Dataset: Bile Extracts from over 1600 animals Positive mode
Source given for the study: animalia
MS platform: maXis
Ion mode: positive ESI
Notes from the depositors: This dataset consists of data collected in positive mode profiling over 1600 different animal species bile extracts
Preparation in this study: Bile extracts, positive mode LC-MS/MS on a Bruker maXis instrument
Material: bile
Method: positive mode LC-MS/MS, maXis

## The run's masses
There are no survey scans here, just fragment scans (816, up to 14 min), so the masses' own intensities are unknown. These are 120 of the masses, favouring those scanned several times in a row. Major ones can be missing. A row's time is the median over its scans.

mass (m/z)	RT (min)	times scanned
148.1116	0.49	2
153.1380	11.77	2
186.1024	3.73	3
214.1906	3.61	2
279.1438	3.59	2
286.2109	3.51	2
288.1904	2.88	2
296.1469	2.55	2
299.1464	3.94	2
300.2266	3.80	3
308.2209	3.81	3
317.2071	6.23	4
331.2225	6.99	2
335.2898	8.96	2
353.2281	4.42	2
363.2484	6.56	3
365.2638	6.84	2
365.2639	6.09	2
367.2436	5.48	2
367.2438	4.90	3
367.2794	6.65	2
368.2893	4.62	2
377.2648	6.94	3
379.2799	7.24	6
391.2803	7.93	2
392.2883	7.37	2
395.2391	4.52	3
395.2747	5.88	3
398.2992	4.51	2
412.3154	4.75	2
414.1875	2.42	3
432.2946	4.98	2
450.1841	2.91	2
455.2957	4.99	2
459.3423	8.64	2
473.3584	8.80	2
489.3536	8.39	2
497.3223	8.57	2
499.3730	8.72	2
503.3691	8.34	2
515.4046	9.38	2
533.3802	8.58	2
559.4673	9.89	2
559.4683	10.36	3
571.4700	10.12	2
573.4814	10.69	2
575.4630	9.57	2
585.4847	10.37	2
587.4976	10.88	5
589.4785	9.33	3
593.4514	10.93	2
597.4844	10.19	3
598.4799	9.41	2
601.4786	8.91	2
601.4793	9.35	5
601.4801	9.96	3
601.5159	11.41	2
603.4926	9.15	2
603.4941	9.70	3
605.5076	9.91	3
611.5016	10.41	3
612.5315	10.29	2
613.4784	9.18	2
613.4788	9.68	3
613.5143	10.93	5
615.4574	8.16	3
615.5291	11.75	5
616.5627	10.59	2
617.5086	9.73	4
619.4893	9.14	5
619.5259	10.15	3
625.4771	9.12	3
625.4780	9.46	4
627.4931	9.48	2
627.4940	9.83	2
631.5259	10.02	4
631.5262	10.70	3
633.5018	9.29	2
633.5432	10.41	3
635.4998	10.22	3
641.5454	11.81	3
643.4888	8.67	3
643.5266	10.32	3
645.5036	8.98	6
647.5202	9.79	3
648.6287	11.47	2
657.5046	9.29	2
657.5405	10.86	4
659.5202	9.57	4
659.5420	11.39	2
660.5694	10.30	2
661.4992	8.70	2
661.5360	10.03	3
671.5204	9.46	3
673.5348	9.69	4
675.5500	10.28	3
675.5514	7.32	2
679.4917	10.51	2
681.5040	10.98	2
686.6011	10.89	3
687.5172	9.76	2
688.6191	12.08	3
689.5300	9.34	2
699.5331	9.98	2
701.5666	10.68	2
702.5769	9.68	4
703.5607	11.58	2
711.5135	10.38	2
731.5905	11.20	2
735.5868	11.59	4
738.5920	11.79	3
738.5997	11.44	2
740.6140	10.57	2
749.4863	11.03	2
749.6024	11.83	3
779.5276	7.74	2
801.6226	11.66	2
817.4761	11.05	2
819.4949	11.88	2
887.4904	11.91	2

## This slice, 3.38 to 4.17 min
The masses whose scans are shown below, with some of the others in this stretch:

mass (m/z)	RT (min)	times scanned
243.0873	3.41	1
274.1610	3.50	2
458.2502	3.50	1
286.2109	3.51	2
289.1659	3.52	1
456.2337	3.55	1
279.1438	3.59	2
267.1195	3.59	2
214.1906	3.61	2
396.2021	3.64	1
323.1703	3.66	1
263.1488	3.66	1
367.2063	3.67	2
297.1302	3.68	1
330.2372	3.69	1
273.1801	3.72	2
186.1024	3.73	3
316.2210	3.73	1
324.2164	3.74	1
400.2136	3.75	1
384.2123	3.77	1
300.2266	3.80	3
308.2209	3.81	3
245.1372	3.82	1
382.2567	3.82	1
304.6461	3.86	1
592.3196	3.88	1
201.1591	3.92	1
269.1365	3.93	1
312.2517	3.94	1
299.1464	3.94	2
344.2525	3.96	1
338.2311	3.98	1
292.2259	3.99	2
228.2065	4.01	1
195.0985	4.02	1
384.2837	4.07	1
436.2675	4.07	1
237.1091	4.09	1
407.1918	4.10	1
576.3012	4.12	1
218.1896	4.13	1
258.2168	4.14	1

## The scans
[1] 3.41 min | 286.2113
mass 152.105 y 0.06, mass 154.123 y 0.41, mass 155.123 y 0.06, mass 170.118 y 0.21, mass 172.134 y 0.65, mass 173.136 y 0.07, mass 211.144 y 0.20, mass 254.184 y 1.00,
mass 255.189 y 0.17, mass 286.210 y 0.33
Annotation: Mass differences fit CH4O to 254.184. Candidate ion formulas, none certain: C14H28N3O3+, score 0.44.

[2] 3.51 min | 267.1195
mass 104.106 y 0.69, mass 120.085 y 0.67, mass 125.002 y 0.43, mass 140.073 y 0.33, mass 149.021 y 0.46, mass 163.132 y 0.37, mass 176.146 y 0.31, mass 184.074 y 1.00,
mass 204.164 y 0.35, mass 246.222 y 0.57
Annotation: Small ions: 163.132 C8H19O3+, 104.106 C5H14NO+.

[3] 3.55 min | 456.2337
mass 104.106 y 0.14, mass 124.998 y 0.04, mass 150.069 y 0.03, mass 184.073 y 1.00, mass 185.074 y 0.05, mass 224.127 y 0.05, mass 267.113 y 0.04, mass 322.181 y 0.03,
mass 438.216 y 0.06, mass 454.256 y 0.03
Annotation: Tentative composition C19H39NO9P+. Estimated probability 0.52.
Annotated peaks: 224.127 = C12H18NO3+; 184.073 = C5H15NO4P+; 104.106 = C5H14NO+

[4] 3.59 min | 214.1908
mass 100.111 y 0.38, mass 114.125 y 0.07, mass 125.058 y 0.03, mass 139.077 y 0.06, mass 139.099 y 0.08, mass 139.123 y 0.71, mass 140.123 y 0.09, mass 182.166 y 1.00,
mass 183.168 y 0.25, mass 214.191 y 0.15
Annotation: Mass differences fit CH4O to 182.166. Small ions: 139.123 C8H15N2+, 100.111 C6H14N+. Candidate ion formulas, none certain: C11H24N3O+, score 0.18.

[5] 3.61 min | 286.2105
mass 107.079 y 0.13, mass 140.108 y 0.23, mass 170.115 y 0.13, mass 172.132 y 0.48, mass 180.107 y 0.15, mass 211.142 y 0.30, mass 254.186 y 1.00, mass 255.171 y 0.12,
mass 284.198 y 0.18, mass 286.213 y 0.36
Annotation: Mass differences fit CH4O to 254.186. Candidate ion formulas, none certain: C14H28N3O3+, score 0.17.

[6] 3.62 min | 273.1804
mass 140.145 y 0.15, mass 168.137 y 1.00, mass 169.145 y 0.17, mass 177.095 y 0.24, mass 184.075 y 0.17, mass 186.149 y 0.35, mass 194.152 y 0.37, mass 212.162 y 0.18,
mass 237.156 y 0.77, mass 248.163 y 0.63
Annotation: Likely N-octanoylglutamine, CCCCCCCC(=O)NC(CCC(N)=O)C(=O)O or a close isomer (C13H24N2O4, [M+H]+). This scan alone may not settle the call. Estimated probability 0.72.
Structure candidates for C13H24N2O4 [M+H]+, most likely first: N-octanoylglutamine, CCCCCCCC(=O)NC(CCC(N)=O)C(=O)O: 0.40; none of these: 0.60
Annotated peaks: 212.162 = C12H22NO2+ (CH3NO2 lost); 194.152 = C12H20NO+ (CH5NO3 lost); 186.149 = C10H20NO2+ (C3H5NO2 lost); 168.137 = C10H18NO+; 140.145 = C9H18N+

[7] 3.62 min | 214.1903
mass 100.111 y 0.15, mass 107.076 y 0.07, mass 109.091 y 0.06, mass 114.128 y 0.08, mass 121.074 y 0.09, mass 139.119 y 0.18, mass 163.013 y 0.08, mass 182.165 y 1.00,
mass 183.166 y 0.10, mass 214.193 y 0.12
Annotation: Mass differences fit CH4O to 182.165. Small ions: 114.128 C7H16N+, 100.111 C6H14N+.

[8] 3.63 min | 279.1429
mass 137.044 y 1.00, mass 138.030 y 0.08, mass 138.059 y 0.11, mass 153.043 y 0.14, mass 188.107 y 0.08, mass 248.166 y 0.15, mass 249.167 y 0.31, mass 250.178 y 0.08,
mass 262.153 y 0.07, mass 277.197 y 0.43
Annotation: Tentative composition C11H20N4NaO3+. This ion alone may not settle the call. Estimated probability 0.74.

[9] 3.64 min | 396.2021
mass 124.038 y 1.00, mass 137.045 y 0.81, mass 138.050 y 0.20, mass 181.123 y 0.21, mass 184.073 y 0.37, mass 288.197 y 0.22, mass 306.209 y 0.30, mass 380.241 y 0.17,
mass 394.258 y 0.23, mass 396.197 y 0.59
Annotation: Candidate ion formulas, none certain: C20H30NO7+, score 0.28.

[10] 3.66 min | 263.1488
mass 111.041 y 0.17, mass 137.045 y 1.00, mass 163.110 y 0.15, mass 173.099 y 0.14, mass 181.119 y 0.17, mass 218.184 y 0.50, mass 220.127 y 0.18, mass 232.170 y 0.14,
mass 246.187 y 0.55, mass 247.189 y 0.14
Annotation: Unassigned.

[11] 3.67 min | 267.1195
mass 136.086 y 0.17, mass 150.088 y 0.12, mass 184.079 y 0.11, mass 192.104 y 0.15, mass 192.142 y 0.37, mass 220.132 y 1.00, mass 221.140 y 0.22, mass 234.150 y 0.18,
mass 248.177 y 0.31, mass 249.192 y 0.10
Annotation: Tentative composition C14H19O5+. This scan alone may not settle the call. Much of the strong signal is not assigned to this ion.

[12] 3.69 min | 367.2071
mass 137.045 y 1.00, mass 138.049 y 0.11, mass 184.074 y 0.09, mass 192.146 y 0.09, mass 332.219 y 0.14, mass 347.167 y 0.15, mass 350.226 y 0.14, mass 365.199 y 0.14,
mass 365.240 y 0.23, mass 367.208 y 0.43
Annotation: Tentative composition C20H31O6+. This scan alone may not settle the call. Estimated probability 0.61.
Annotated peaks: 367.208 = C20H31O6+ precursor; 137.045 = C4H9O5+

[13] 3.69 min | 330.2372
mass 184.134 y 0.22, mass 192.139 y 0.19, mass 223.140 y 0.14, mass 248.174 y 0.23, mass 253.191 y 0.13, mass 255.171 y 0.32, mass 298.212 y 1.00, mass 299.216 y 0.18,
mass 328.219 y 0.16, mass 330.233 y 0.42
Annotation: Ion C16H32N3O4+, likely [M+H]+ of C16H31N3O4; structure open. This scan alone may not settle the call. Estimated probability 0.84.
Structure candidates for C16H31N3O4 [M+H]+, most likely first: Val-Val-Ile, CCC(C)C(NC(=O)C(NC(=O)C(N)C(C)C)C(C)C)C(=O)O: 0.20; Val-Ile-Val, CCC(C)C(NC(=O)C(N)C(C)C)C(=O)NC(C(=O)O)C(C)C: 0.07; Val-Val-Leu, CC(C)CC(NC(=O)C(NC(=O)C(N)C(C)C)C(C)C)C(=O)O: 0.05; none of these: 0.68
Annotated peaks: 298.212 = C15H28N3O3+ (CH4O lost); 255.171 = C13H23N2O3+ (C3H9NO lost); 253.191 = C14H25N2O2+ (C2H7NO2 lost); 248.174 = C14H22N3O+; 184.134 = C10H18NO2+

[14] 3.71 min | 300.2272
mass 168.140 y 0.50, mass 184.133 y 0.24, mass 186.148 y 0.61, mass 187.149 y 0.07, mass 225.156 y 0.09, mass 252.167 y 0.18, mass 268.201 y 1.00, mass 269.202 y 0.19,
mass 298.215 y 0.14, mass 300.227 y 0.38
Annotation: Mass differences fit CH4O to 268.201.

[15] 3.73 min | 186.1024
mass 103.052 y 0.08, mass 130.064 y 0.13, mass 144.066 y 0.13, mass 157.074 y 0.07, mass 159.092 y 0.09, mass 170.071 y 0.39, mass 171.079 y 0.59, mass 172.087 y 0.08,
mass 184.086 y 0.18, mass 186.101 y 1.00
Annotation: Ion C11H12N3+, likely [M+H]+ of C11H11N3; structure open. Estimated probability 0.89.
Structure candidates for C11H11N3 [M+H]+, most likely first: N-methyl-5-phenylpyrimidin-2-amine, CNc1ncc(-c2ccccc2)cn1: 0.38; none of these: 0.62
Annotated peaks: 186.101 = C11H12N3+ precursor; 172.087 = C10H10N3+ (CH2 lost); 170.071 = C10H8N3+ (CH4 lost); 159.092 = C10H11N2+ (HCN lost); 157.074 = C10H9N2+ (CH3N lost); 130.064 = C9H8N+ (C2H4N2 lost)

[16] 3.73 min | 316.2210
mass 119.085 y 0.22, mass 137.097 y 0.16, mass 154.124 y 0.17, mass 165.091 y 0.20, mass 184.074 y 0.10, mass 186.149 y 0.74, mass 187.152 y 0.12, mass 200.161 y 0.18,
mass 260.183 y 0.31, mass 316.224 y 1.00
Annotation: Candidate ion formulas, none certain: C15H30N3O4+, score 0.22.

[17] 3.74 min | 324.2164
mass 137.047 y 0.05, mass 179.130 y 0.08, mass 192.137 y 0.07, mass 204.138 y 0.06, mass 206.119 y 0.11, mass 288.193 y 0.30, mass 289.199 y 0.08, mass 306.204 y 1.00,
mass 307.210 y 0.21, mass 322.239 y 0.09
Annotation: Ion C18H30NO4+, likely [M+H]+ of C18H29NO4; structure open. Estimated probability 0.94.
Annotated peaks: 306.204 = C18H28NO3+ (H2O lost); 288.193 = C18H26NO2+ (2 H2O lost); 206.119 = C12H16NO2+; 204.138 = C13H18NO+; 192.137 = C12H18NO+

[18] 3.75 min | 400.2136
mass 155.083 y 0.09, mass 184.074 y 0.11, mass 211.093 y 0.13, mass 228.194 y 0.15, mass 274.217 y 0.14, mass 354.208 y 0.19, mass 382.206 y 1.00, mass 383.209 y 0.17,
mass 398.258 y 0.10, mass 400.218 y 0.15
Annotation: Mass differences fit CH2O2 to 354.208.

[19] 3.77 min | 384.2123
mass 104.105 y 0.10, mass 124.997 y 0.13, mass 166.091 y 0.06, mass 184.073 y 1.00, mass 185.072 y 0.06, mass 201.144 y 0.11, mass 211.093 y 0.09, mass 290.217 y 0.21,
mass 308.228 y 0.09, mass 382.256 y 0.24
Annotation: A weak lead: LPC 8:0, C16H34NO7P, [M+H]+. Estimated probability 0.59.
Annotated peaks: 184.073 = C5H15NO4P+

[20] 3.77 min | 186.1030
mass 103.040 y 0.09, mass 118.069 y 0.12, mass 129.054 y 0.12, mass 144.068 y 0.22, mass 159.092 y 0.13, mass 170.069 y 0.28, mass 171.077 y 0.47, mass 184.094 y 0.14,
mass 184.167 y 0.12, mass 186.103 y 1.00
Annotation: Mass differences fit HCN to 159.092.

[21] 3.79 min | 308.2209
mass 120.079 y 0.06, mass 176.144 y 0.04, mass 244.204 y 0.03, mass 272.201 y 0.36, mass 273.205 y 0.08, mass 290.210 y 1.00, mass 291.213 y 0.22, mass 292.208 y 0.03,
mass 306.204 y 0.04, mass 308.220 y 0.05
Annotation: Composition C18H30NO3+; not identified further. Estimated probability 1.00.
Annotated peaks: 308.220 = C18H30NO3+ precursor; 290.210 = C18H28NO2+ (H2O lost); 272.201 = C18H26NO+ (2 H2O lost); 176.144 = C12H18N+

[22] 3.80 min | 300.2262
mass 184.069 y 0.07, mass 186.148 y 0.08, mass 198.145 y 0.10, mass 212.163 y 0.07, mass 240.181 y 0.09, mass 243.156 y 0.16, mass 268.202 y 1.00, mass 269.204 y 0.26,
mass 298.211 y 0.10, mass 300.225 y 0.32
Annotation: Candidate ion formulas, none certain: C15H30N3O3+, score 0.17.

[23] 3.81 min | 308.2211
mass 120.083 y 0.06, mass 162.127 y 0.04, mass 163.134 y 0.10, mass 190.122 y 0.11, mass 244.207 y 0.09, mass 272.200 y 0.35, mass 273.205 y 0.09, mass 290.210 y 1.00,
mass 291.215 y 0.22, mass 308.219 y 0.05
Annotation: Composition C18H30NO3+; not identified further. Estimated probability 1.00.
Annotated peaks: 308.219 = C18H30NO3+ precursor; 290.210 = C18H28NO2+ (H2O lost); 272.200 = C18H26NO+ (2 H2O lost); 244.207 = C17H26N+ (CH2O2 + H2O lost); 190.122 = C12H16NO+; 163.134 = C8H19O3+; 162.127 = C11H16N+

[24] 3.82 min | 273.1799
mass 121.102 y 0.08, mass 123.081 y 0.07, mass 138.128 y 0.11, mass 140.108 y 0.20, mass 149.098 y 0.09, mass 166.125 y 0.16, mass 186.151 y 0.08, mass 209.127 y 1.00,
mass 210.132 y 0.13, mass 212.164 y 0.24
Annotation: Ion C13H25N2O4+, likely [M+H]+ of C13H24N2O4; structure open. Estimated probability 0.81. Likely class: Carboxylic acids and derivatives. This scan alone may not settle the call.
Structure candidates for C13H24N2O4 [M+H]+, most likely first: N-octanoylglutamine, CCCCCCCC(=O)NC(CCC(N)=O)C(=O)O: 0.25; none of these: 0.75
Annotated peaks: 212.164 = C12H22NO2+ (CH3NO2 lost); 209.127 = C11H17N2O2+; 140.108 = C8H14NO+; 138.128 = C9H16N+; 123.081 = C8H11O+; 121.102 = C9H13+

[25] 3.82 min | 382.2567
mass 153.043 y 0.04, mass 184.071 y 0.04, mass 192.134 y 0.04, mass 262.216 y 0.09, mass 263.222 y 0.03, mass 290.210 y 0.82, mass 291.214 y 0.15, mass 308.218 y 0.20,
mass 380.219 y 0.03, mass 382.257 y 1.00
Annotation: Ion C21H36NO5+, likely [M+H]+ of C21H35NO5; structure open. Estimated probability 0.84.
Annotated peaks: 382.257 = C21H36NO5+ precursor; 290.210 = C18H28NO2+ (C3H8O3 lost); 262.216 = C17H28NO+

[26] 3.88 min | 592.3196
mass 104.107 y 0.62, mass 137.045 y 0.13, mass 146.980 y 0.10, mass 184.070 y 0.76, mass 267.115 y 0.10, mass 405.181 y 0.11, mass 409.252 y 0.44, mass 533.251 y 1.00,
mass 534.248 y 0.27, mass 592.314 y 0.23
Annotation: A weak lead: LPC 18:1;O3, C26H52NO10P, [M+Na]+. This ion alone may not settle the call. Estimated probability 0.78.
Annotated peaks: 533.251 = C23H43NaO10P+ (C3H9N lost); 146.980 = C2H5NaO4P+; 137.045 = C4H9O5+; 104.107 = C5H14NO+

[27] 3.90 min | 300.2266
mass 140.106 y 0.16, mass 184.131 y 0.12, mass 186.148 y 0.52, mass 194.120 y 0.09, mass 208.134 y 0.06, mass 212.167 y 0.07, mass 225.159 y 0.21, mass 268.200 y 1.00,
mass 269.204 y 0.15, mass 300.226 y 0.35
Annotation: Mass differences fit CH4O to 268.200. Candidate ion formulas, none certain: C15H30N3O3+, score 0.20.

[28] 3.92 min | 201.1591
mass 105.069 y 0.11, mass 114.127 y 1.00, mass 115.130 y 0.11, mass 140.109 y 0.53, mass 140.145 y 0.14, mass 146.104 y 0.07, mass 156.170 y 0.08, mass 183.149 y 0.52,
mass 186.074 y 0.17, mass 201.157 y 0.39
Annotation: Tentative composition C10H21N2O2+. Estimated probability 0.66.
Annotated peaks: 201.157 = C10H21N2O2+ precursor; 183.149 = C10H19N2O+ (H2O lost); 114.127 = C7H16N+ (C3H5NO2 lost); 105.069 = C8H9+

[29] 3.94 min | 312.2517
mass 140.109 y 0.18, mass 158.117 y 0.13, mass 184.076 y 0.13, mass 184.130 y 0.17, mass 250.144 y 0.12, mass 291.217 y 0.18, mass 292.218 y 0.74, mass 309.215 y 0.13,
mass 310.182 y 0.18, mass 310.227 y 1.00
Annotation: Tentative composition C18H34NO3+. This scan alone may not settle the call. Much of the strong signal is not assigned to this ion.

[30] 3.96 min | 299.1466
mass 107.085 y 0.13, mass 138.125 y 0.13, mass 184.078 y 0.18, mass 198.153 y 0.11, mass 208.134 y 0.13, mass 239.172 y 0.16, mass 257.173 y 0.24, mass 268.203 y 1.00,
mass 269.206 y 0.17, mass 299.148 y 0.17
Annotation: Composition C13H24NaO6+; not identified further. This ion alone may not settle the call. Much of the strong signal is not assigned to this ion.

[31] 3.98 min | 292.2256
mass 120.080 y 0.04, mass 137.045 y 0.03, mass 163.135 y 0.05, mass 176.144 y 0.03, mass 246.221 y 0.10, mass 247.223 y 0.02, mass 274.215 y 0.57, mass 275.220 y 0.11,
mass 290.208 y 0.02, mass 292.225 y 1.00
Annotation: Ion C18H30NO2+, likely [M+H]+ of C18H29NO2; structure open. Estimated probability 0.99.
Annotated peaks: 292.225 = C18H30NO2+ precursor; 274.215 = C18H28NO+ (H2O lost); 246.221 = C17H28N+ (CH2O2 lost); 176.144 = C12H18N+; 120.080 = C8H10N+

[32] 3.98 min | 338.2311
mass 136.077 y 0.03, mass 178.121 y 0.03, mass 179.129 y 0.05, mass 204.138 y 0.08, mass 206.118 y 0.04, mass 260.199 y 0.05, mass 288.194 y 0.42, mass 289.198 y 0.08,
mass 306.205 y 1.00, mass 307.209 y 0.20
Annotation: Ion C19H32NO4+, likely [M+H]+ of C19H31NO4; structure open. Estimated probability 0.98.
Structure candidates for C19H31NO4 [M+H]+, most likely first: CCCCCC(O)C=Cc1ocnc1CCCCCCC(=O)OC: 0.24; none of these: 0.76
Annotated peaks: 306.205 = C18H28NO3+ (CH4O lost); 288.194 = C18H26NO2+; 260.199 = C17H26NO+ (C2H6O3 lost); 206.118 = C12H16NO2+; 204.138 = C13H18NO+

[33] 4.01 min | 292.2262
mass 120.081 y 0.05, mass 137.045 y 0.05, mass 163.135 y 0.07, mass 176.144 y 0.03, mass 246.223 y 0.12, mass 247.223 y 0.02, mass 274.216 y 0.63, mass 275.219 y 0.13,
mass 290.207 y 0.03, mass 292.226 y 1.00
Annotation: Ion C18H30NO2+, likely [M+H]+ of C18H29NO2; structure open. Estimated probability 0.99.
Annotated peaks: 292.226 = C18H30NO2+ precursor; 274.216 = C18H28NO+ (H2O lost); 246.223 = C17H28N+ (CH2O2 lost); 176.144 = C12H18N+; 120.081 = C8H10N+

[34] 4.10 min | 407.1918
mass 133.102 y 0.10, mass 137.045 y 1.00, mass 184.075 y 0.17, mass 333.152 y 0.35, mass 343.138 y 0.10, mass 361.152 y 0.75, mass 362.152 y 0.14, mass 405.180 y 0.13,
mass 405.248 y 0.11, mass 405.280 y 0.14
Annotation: Mass differences fit C2H6O to 361.152.

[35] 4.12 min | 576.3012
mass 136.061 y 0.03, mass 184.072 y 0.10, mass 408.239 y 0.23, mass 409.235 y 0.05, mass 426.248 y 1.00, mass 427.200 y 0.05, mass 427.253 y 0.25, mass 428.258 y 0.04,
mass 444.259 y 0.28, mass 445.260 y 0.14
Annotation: Mass differences fit C5H8O4 to 444.259. Candidate ion formulas, none certain: C27H46NO12+, score 0.26.

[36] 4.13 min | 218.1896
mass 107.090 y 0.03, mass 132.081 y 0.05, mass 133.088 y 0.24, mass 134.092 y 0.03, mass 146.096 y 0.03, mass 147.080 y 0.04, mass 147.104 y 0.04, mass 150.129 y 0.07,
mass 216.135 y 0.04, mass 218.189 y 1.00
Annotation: Tentative composition C15H24N+.

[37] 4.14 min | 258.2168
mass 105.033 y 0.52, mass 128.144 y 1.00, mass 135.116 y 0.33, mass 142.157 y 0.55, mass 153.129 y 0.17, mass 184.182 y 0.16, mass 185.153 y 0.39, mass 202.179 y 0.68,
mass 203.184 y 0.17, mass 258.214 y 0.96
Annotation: Small ions: 128.144 C8H18N+.

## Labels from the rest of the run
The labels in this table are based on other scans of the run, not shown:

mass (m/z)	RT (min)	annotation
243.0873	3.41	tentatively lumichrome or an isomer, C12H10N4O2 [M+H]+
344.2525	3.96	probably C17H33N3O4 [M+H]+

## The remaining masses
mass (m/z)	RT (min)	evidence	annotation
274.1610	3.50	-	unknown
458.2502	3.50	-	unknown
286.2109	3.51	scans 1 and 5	unknown
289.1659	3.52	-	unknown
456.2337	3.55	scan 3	tentatively C19H39NO9P+
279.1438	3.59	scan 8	tentatively C11H20N4NaO3+
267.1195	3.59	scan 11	tentatively C14H19O5+ (the spectrum may be mixed)
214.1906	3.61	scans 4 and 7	unknown
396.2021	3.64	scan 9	unknown
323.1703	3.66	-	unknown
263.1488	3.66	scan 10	unknown
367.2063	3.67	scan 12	tentatively C20H31O6+
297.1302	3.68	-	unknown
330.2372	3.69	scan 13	probably C16H31N3O4 [M+H]+
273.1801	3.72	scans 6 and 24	likely N-octanoylglutamine or an isomer, C13H24N2O4 [M+H]+
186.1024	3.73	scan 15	probably C11H11N3 [M+H]+
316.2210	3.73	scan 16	unknown
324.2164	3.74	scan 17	probably C18H29NO4 [M+H]+
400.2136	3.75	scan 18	unknown
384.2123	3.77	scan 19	tentatively LPC 8:0, C16H34NO7P [M+H]+, often an added standard
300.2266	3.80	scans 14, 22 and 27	unknown
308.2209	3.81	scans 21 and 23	C18H30NO3+
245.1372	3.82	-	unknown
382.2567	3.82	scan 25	probably C21H35NO5 [M+H]+
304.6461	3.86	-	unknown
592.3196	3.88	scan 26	tentatively LPC 18:1;O3, C26H52NO10P [M+Na]+
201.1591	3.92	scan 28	tentatively C10H21N2O2+
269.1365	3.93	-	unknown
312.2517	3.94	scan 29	tentatively C18H34NO3+ (the spectrum may be mixed)
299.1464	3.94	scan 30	probably C13H24NaO6+ (the spectrum may be mixed)
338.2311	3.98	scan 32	probably C19H31NO4 [M+H]+
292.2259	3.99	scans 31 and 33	probably C18H29NO2 [M+H]+
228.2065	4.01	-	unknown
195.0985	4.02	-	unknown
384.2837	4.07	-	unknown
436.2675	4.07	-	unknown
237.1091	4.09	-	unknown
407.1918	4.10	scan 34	unknown
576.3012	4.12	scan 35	unknown
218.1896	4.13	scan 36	tentatively C15H24N+
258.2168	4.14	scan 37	unknown